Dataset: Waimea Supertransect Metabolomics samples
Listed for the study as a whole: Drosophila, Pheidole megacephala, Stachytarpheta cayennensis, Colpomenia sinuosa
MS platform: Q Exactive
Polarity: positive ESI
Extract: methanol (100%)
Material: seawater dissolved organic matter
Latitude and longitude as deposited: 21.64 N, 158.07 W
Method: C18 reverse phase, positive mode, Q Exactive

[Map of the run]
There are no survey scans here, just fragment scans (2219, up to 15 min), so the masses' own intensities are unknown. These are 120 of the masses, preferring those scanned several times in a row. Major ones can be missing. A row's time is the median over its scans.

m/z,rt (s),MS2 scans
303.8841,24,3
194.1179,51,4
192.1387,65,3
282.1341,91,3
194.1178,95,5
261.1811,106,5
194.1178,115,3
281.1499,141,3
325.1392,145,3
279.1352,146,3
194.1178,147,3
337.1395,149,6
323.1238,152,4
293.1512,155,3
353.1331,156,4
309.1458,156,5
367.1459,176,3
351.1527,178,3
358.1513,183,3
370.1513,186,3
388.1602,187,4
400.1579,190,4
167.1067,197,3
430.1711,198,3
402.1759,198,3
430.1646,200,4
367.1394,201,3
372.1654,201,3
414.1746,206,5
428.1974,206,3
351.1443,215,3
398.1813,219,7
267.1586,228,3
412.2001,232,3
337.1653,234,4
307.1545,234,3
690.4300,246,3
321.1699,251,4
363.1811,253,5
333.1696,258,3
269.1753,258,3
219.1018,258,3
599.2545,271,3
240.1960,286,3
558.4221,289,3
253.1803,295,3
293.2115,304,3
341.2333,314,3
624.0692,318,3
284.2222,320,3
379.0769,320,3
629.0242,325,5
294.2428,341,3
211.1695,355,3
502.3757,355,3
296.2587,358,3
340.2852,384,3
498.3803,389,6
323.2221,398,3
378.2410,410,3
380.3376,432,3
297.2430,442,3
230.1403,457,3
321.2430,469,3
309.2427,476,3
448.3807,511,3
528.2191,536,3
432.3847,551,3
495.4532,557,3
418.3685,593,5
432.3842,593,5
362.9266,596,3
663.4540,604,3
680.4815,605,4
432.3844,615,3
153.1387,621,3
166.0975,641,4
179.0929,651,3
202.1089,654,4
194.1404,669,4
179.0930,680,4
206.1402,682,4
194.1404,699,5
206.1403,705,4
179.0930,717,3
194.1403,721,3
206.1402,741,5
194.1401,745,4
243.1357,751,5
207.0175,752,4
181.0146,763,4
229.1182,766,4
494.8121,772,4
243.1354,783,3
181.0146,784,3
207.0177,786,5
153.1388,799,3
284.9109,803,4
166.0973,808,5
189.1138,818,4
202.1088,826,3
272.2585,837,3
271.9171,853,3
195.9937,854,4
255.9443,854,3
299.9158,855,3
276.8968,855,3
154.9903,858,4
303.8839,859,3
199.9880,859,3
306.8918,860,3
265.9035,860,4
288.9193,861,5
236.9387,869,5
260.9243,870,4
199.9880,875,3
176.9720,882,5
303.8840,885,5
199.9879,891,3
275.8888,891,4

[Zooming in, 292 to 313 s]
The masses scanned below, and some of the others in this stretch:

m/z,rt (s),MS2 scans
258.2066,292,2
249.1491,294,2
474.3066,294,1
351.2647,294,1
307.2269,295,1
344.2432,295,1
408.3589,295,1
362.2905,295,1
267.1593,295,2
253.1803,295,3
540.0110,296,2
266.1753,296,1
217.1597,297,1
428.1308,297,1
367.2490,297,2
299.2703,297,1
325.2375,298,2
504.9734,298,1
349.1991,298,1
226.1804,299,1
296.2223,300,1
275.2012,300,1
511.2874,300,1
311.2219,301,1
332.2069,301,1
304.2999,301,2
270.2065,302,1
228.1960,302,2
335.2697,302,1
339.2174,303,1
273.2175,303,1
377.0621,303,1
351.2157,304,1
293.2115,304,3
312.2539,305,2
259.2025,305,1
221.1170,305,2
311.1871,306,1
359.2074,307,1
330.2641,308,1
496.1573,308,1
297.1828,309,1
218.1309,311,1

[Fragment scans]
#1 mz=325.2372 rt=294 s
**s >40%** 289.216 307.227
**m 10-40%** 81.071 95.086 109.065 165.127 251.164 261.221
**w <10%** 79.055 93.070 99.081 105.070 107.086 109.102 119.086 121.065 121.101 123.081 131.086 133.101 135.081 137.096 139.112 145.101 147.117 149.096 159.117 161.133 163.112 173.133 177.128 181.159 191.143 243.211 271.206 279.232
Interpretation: Ion C19H33O4+, likely [M+H]+ of C19H32O4; structure open.

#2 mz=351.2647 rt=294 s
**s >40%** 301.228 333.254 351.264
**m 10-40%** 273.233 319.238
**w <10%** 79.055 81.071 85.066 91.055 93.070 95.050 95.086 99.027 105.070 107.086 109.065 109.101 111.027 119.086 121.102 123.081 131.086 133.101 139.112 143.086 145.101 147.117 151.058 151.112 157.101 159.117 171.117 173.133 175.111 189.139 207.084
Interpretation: Ion C20H35N2O3+, likely [M+H]+ of C20H34N2O3; structure open. Confidence 0.88.
Peak assignments:
  351.264 = C20H35N2O3+ precursor
  333.254 = C20H33N2O2+
  319.238 = C19H31N2O2+
  301.228 = C19H29N2O+
  273.233 = C18H29N2+
  121.102 = C9H13+
  93.070 = C7H9+
  81.071 = C6H9+

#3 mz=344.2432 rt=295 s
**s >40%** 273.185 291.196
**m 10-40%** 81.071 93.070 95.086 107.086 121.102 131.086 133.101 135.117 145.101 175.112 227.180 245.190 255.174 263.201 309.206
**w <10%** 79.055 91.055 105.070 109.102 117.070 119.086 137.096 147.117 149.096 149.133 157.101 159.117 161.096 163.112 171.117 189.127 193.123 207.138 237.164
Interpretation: Ion C18H34NO5+, likely [M+NH4]+ of C18H30O5; structure open. Confidence 0.98.
Peak assignments:
  291.196 = C18H27O3+
  273.185 = C18H25O2+
  263.201 = C17H27O2+
  255.174 = C18H23O+
  245.190 = C17H25O+
  227.180 = C17H23+
  189.127 = C13H17O+
  175.112 = C12H15O+
  171.117 = C13H15+
  163.112 = C11H15O+
  161.096 = C11H13O+
  159.117 = C12H15+
  157.101 = C12H13+
  149.133 = C11H17+
  149.096 = C10H13O+
  147.117 = C11H15+
  145.101 = C11H13+
  137.096 = C9H13O+
  135.117 = C10H15+
  133.101 = C10H13+
  131.086 = C10H11+
  121.102 = C9H13+
  119.086 = C9H11+
  117.070 = C9H9+
  109.102 = C8H13+
  107.086 = C8H11+
  105.070 = C8H9+
  95.086 = C7H11+
  93.070 = C7H9+
  91.055 = C7H7+
  81.071 = C6H9+
  79.055 = C6H7+

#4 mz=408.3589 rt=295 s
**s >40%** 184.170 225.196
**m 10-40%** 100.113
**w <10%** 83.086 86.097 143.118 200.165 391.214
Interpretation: Tentative composition C24H46N3O2+. Confidence 0.75.
Peak assignments:
  225.196 = C13H25N2O+
  200.165 = C11H22NO2+
  184.170 = C11H22NO+
  100.113 = C6H14N+
Possible structures for C24H45N3O2 [M+H]+ (probability):
  CC(C)CCC1CCN(C(=O)C(CC(C)C)N2CCNC(CC(C)C)C2=O)CC1 (0.19)
  none of these (0.81)

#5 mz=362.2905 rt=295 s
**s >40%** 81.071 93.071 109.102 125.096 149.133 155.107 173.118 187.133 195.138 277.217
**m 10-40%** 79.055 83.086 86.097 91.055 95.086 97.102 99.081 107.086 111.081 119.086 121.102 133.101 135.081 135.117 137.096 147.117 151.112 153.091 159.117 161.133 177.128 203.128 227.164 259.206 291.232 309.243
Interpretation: The ion is C19H40NO5+. Confidence 1.00. Class: Fatty Acyls.
Peak assignments:
  309.243 = C19H33O3+
  291.232 = C19H31O2+
  277.217 = C18H29O2+
  259.206 = C18H27O+
  203.128 = C10H19O4+
  195.138 = C12H19O2+
  187.133 = C10H19O3+
  177.128 = C12H17O+
  173.118 = C9H17O3+
  161.133 = C12H17+
  159.117 = C12H15+
  155.107 = C9H15O2+
  153.091 = C9H13O2+
  151.112 = C10H15O+
  149.133 = C11H17+
  147.117 = C11H15+
  137.096 = C9H13O+
  135.117 = C10H15+
  135.081 = C9H11O+
  133.101 = C10H13+
  125.096 = C8H13O+
  121.102 = C9H13+
  119.086 = C9H11+
  111.081 = C7H11O+
  109.102 = C8H13+
  107.086 = C8H11+
  99.081 = C6H11O+
  97.102 = C7H13+
  95.086 = C7H11+
  93.071 = C7H9+
  91.055 = C7H7+
  83.086 = C6H11+
  81.071 = C6H9+
  79.055 = C6H7+

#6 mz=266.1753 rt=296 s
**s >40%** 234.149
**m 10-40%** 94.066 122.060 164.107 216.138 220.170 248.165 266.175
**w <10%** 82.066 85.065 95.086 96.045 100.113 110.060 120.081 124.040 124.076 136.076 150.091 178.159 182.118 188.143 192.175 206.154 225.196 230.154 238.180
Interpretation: The ion is C15H24NO3+. Confidence 1.00.
Peak assignments:
  266.175 = C15H24NO3+ precursor
  248.165 = C15H22NO2+
  238.180 = C14H24NO2+
  234.149 = C14H20NO2+
  230.154 = C15H20NO+
  220.170 = C14H22NO+
  216.138 = C14H18NO+
  206.154 = C13H20NO+
  182.118 = C10H16NO2+
  164.107 = C10H14NO+
  122.060 = C7H8NO+
  110.060 = C6H8NO+
  94.066 = C6H8N+
  85.065 = C5H9O+

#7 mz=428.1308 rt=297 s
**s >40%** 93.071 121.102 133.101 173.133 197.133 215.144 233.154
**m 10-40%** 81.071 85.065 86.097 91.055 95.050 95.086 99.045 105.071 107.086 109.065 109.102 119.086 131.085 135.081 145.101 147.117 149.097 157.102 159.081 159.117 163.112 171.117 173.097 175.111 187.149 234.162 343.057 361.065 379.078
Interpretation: Candidate ion formulas, none certain: C17H22N3O10+, score 0.67. If right, neutral C17H21N3O10, [M+H]+. If C17H22N3O10+: assigned ions: 379.078 C16H15N2O9+, 343.057 C16H11N2O7+, 234.162 C13H20N3O+, 233.154 C15H21O2+, 215.144 C15H19O+, 197.133 C15H17+, 187.149 C14H19+, 173.133 C13H17+, 173.097 C12H13O+, 171.117 C13H15+, 163.112 C11H15O+, 159.117 C12H15+, 159.081 C11H11O+, 157.102 C12H13+, 149.097 C10H13O+, 147.117 C11H15+, 145.101 C11H13+, 135.081 C9H11O+, 133.101 C10H13+, 131.085 C10H11+, 121.102 C9H13+, 119.086 C9H11+, 109.102 C8H13+, 109.065 C7H9O+, 107.086 C8H11+, 105.071 C8H9+, 99.045 C5H7O2+, 95.086 C7H11+, 95.050 C6H7O+, 93.071 C7H9+, 91.055 C7H7+, 86.097 C5H12N+, 85.065 C5H9O+, 81.071 C6H9+.

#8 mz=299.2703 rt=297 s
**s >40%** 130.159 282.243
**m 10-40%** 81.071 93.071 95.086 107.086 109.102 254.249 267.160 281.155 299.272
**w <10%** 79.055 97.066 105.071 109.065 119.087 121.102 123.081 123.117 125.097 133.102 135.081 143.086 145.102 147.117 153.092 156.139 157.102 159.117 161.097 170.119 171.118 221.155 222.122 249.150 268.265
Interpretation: Formula C17H34N2O2 ([M+H]+), rings plus double bonds: 2. No structure assigned.
Peak assignments:
  299.272 = C17H35N2O2+ precursor
  282.243 = C17H32NO2+
  254.249 = C16H32NO+
  170.119 = C9H16NO2+
  161.097 = C11H13O+
  159.117 = C12H15+
  157.102 = C12H13+
  156.139 = C9H18NO+
  153.092 = C9H13O2+
  147.117 = C11H15+
  145.102 = C11H13+
  143.086 = C11H11+
  135.081 = C9H11O+
  133.102 = C10H13+
  130.159 = C8H20N+
  125.097 = C8H13O+
  123.117 = C9H15+
  123.081 = C8H11O+
  121.102 = C9H13+
  119.087 = C9H11+
  109.102 = C8H13+
  109.065 = C7H9O+
  107.086 = C8H11+
  105.071 = C8H9+
  97.066 = C6H9O+
  95.086 = C7H11+
  93.071 = C7H9+
  81.071 = C6H9+
  79.055 = C6H7+

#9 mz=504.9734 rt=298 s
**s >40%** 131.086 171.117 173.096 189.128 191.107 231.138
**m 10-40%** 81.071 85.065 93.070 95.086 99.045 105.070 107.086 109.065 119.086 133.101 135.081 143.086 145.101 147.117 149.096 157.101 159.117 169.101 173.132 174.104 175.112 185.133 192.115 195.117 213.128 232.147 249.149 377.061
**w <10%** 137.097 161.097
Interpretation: Fragments with one fitting formula: 171.117 C13H15+, 169.101 C13H13+, 159.117 C12H15+, 149.096 C10H13O+, 147.117 C11H15+, 145.101 C11H13+, 143.086 C11H11+, 137.097 C9H13O+, 135.081 C9H11O+, 133.101 C10H13+, 131.086 C10H11+, 119.086 C9H11+, 109.065 C7H9O+, 107.086 C8H11+, 105.070 C8H9+, 99.045 C5H7O2+, 95.086 C7H11+, 93.070 C7H9+, 85.065 C5H9O+, 81.071 C6H9+.

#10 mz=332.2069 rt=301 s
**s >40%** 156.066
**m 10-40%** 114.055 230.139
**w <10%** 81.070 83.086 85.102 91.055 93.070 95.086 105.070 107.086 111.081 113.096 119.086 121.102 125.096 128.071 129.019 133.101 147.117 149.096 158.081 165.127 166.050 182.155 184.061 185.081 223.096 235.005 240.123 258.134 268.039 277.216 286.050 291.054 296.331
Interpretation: Ion C16H30NO6+, likely [M+H]+ of C16H29NO6; structure open. Confidence 0.95.
Peak assignments:
  230.139 = C11H20NO4+
  156.066 = C7H10NO3+
  129.019 = C5H5O4+
  114.055 = C5H8NO2+

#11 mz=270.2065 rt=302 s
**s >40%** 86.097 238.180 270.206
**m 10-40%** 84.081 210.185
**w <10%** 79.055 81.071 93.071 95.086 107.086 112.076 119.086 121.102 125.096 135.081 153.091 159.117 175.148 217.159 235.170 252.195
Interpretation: The ion is C15H28NO3+. Confidence 1.00.
Peak assignments:
  270.206 = C15H28NO3+ precursor
  238.180 = C14H24NO2+
  210.185 = C13H24NO+
  153.091 = C9H13O2+
  125.096 = C8H13O+
  112.076 = C6H10NO+
  107.086 = C8H11+
  86.097 = C5H12N+
  84.081 = C5H10N+

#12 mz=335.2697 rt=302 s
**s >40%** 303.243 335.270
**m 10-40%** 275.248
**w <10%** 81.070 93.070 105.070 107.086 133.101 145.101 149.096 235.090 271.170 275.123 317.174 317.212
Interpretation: The ion is C20H35N2O2+. Confidence 0.99.
Peak assignments:
  335.270 = C20H35N2O2+ precursor
  303.243 = C19H31N2O+
  275.248 = C18H31N2+

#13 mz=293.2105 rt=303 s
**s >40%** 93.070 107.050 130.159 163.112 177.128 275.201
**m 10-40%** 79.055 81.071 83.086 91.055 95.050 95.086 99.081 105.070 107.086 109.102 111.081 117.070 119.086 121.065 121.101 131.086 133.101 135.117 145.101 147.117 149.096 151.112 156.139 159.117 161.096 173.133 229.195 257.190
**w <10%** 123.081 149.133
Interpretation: The ion is C18H29O3+. Confidence 1.00.
Peak assignments:
  275.201 = C18H27O2+
  257.190 = C18H25O+
  229.195 = C17H25+
  177.128 = C12H17O+
  173.133 = C13H17+
  163.112 = C11H15O+
  161.096 = C11H13O+
  159.117 = C12H15+
  151.112 = C10H15O+
  149.133 = C11H17+
  149.096 = C10H13O+
  147.117 = C11H15+
  145.101 = C11H13+
  135.117 = C10H15+
  133.101 = C10H13+
  131.086 = C10H11+
  123.081 = C8H11O+
  121.101 = C9H13+
  121.065 = C8H9O+
  119.086 = C9H11+
  117.070 = C9H9+
  111.081 = C7H11O+
  109.102 = C8H13+
  107.086 = C8H11+
  107.050 = C7H7O+
  105.070 = C8H9+
  99.081 = C6H11O+
  95.086 = C7H11+
  95.050 = C6H7O+
  93.070 = C7H9+
  91.055 = C7H7+
  83.086 = C6H11+
  81.071 = C6H9+
  79.055 = C6H7+

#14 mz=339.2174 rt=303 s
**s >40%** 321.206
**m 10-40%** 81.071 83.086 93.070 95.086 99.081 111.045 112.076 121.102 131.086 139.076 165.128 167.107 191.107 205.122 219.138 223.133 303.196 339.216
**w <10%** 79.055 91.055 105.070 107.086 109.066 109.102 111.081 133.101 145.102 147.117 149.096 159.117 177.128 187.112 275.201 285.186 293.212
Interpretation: The ion is C19H31O5+. Confidence 0.99.
Peak assignments:
  339.216 = C19H31O5+ precursor
  321.206 = C19H29O4+
  303.196 = C19H27O3+
  293.212 = C18H29O3+
  285.186 = C19H25O2+
  275.201 = C18H27O2+
  219.138 = C14H19O2+
  205.122 = C13H17O2+
  191.107 = C12H15O2+
  177.128 = C12H17O+
  167.107 = C10H15O2+
  165.128 = C11H17O+
  159.117 = C12H15+
  149.096 = C10H13O+
  147.117 = C11H15+
  145.102 = C11H13+
  139.076 = C8H11O2+
  133.101 = C10H13+
  131.086 = C10H11+
  121.102 = C9H13+
  111.081 = C7H11O+
  111.045 = C6H7O2+
  109.102 = C8H13+
  109.066 = C7H9O+
  107.086 = C8H11+
  105.070 = C8H9+
  99.081 = C6H11O+
  95.086 = C7H11+
  93.070 = C7H9+
  91.055 = C7H7+
  83.086 = C6H11+
  81.071 = C6H9+
  79.055 = C6H7+

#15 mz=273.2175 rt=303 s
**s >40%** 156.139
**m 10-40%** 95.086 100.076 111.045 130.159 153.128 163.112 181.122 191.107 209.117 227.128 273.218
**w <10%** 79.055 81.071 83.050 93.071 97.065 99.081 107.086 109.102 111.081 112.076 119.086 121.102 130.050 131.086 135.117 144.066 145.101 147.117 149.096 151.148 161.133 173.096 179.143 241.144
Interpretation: Ion C14H29N2O3+, likely [M+H]+ of C14H28N2O3; structure open. Confidence 0.90.
Peak assignments:
  273.218 = C14H29N2O3+ precursor
  181.122 = C11H17O2+
  179.143 = C12H19O+
  163.112 = C11H15O+
  156.139 = C9H18NO+
  153.128 = C10H17O+
  151.148 = C11H19+
  145.101 = C11H13+
  135.117 = C10H15+
  130.159 = C8H20N+
  121.102 = C9H13+
  112.076 = C6H10NO+
  111.081 = C7H11O+
  111.045 = C6H7O2+
  109.102 = C8H13+
  107.086 = C8H11+
  100.076 = C5H10NO+
  95.086 = C7H11+
  93.071 = C7H9+
  83.050 = C5H7O+
  81.071 = C6H9+

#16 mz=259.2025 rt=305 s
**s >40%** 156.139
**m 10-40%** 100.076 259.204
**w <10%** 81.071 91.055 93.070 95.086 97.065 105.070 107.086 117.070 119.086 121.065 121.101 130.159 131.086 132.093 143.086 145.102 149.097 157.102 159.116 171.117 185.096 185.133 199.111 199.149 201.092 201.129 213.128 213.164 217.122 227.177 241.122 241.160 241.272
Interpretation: Ion C13H27N2O3+, likely [M+H]+ of C13H26N2O3; structure open. Confidence 0.95.
Peak assignments:
  259.204 = C13H27N2O3+ precursor
  156.139 = C9H18NO+
  100.076 = C5H10NO+

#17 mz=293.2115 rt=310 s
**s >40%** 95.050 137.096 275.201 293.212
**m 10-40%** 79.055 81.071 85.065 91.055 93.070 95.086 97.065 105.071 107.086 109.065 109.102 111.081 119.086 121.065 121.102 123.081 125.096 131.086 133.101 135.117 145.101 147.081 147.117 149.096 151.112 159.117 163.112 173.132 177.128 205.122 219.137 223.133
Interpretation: The ion is C18H29O3+. Confidence 1.00.
Peak assignments:
  293.212 = C18H29O3+ precursor
  275.201 = C18H27O2+
  223.133 = C13H19O3+
  177.128 = C12H17O+
  173.132 = C13H17+
  163.112 = C11H15O+
  159.117 = C12H15+
  151.112 = C10H15O+
  149.096 = C10H13O+
  147.117 = C11H15+
  147.081 = C10H11O+
  145.101 = C11H13+
  137.096 = C9H13O+
  135.117 = C10H15+
  133.101 = C10H13+
  131.086 = C10H11+
  125.096 = C8H13O+
  123.081 = C8H11O+
  121.102 = C9H13+
  121.065 = C8H9O+
  119.086 = C9H11+
  111.081 = C7H11O+
  109.102 = C8H13+
  109.065 = C7H9O+
  107.086 = C8H11+
  105.071 = C8H9+
  97.065 = C6H9O+
  95.086 = C7H11+
  95.050 = C6H7O+
  93.070 = C7H9+
  91.055 = C7H7+
  85.065 = C5H9O+
  81.071 = C6H9+
  79.055 = C6H7+

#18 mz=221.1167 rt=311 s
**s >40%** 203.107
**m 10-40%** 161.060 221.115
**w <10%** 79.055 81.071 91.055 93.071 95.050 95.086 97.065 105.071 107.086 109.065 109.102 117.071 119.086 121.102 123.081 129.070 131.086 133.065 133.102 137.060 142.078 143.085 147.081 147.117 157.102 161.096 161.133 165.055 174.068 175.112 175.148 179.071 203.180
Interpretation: Ion C13H17O3+, likely [M+H]+ of C13H16O3; structure open. Confidence 0.92.
Peak assignments:
  203.107 = C13H15O2+
  165.055 = C9H9O3+
  161.060 = C10H9O2+
  133.065 = C9H9O+
  105.071 = C8H9+

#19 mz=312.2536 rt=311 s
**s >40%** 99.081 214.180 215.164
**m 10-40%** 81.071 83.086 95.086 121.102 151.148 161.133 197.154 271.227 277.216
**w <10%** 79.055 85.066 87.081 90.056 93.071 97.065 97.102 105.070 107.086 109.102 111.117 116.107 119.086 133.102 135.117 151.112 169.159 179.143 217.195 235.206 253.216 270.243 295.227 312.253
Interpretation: The ion is C18H34NO3+. Confidence 0.99.
Peak assignments:
  312.253 = C18H34NO3+ precursor
  277.216 = C18H29O2+
  271.227 = C16H31O3+
  215.164 = C12H23O3+
  214.180 = C12H24NO2+
  197.154 = C12H21O2+
  161.133 = C12H17+
  151.148 = C11H19+
  135.117 = C10H15+
  133.102 = C10H13+
  121.102 = C9H13+
  109.102 = C8H13+
  99.081 = C6H11O+
  97.102 = C7H13+
  95.086 = C7H11+
  93.071 = C7H9+
  83.086 = C6H11+
  81.071 = C6H9+

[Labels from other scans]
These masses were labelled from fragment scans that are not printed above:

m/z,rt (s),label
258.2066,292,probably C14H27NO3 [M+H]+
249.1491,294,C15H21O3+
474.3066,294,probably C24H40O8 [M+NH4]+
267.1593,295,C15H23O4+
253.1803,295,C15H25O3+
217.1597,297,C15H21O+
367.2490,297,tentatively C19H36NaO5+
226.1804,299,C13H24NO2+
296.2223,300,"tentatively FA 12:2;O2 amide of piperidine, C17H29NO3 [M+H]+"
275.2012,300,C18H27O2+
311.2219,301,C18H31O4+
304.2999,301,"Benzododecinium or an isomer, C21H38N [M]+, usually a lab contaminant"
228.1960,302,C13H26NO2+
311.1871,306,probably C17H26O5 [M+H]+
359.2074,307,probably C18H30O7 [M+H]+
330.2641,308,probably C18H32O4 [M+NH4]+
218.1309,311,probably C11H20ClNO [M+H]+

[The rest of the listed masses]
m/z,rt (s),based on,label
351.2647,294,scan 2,probably C20H34N2O3 [M+H]+
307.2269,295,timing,probably [M+H-H2O]+ of the molecule that gives 325.2375 (C19H32O4)
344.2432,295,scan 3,probably C18H30O5 [M+NH4]+
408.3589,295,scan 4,tentatively C24H46N3O2+
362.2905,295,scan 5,C19H40NO5+
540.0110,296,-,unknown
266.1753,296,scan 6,C15H24NO3+
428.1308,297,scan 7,unknown
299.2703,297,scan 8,probably C17H34N2O2 [M+H]+
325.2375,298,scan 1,probably C19H32O4 [M+H]+
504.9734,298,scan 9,unknown
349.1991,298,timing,probably [M+Na]+ of the molecule that gives 344.2432 (C18H30O5)
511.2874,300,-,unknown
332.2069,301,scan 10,probably C16H29NO6 [M+H]+
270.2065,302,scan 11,C15H28NO3+
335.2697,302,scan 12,C20H35N2O2+
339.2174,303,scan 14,C19H31O5+
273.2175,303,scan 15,probably C14H28N2O3 [M+H]+
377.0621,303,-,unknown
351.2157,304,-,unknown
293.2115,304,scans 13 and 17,C18H29O3+
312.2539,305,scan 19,C18H34NO3+
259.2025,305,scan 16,probably C13H26N2O3 [M+H]+
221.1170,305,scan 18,probably C13H16O3 [M+H]+
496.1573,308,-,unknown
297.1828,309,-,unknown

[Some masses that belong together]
- At 295 s, 2 masses probably come from one molecule, C18H30O5: 344.2432 [M+NH4]+ and 349.1991 [M+Na]+.
- At 298 s, 2 masses probably come from one molecule, C19H32O4: 325.2375 [M+H]+ and 307.2269 [M+H-H2O]+.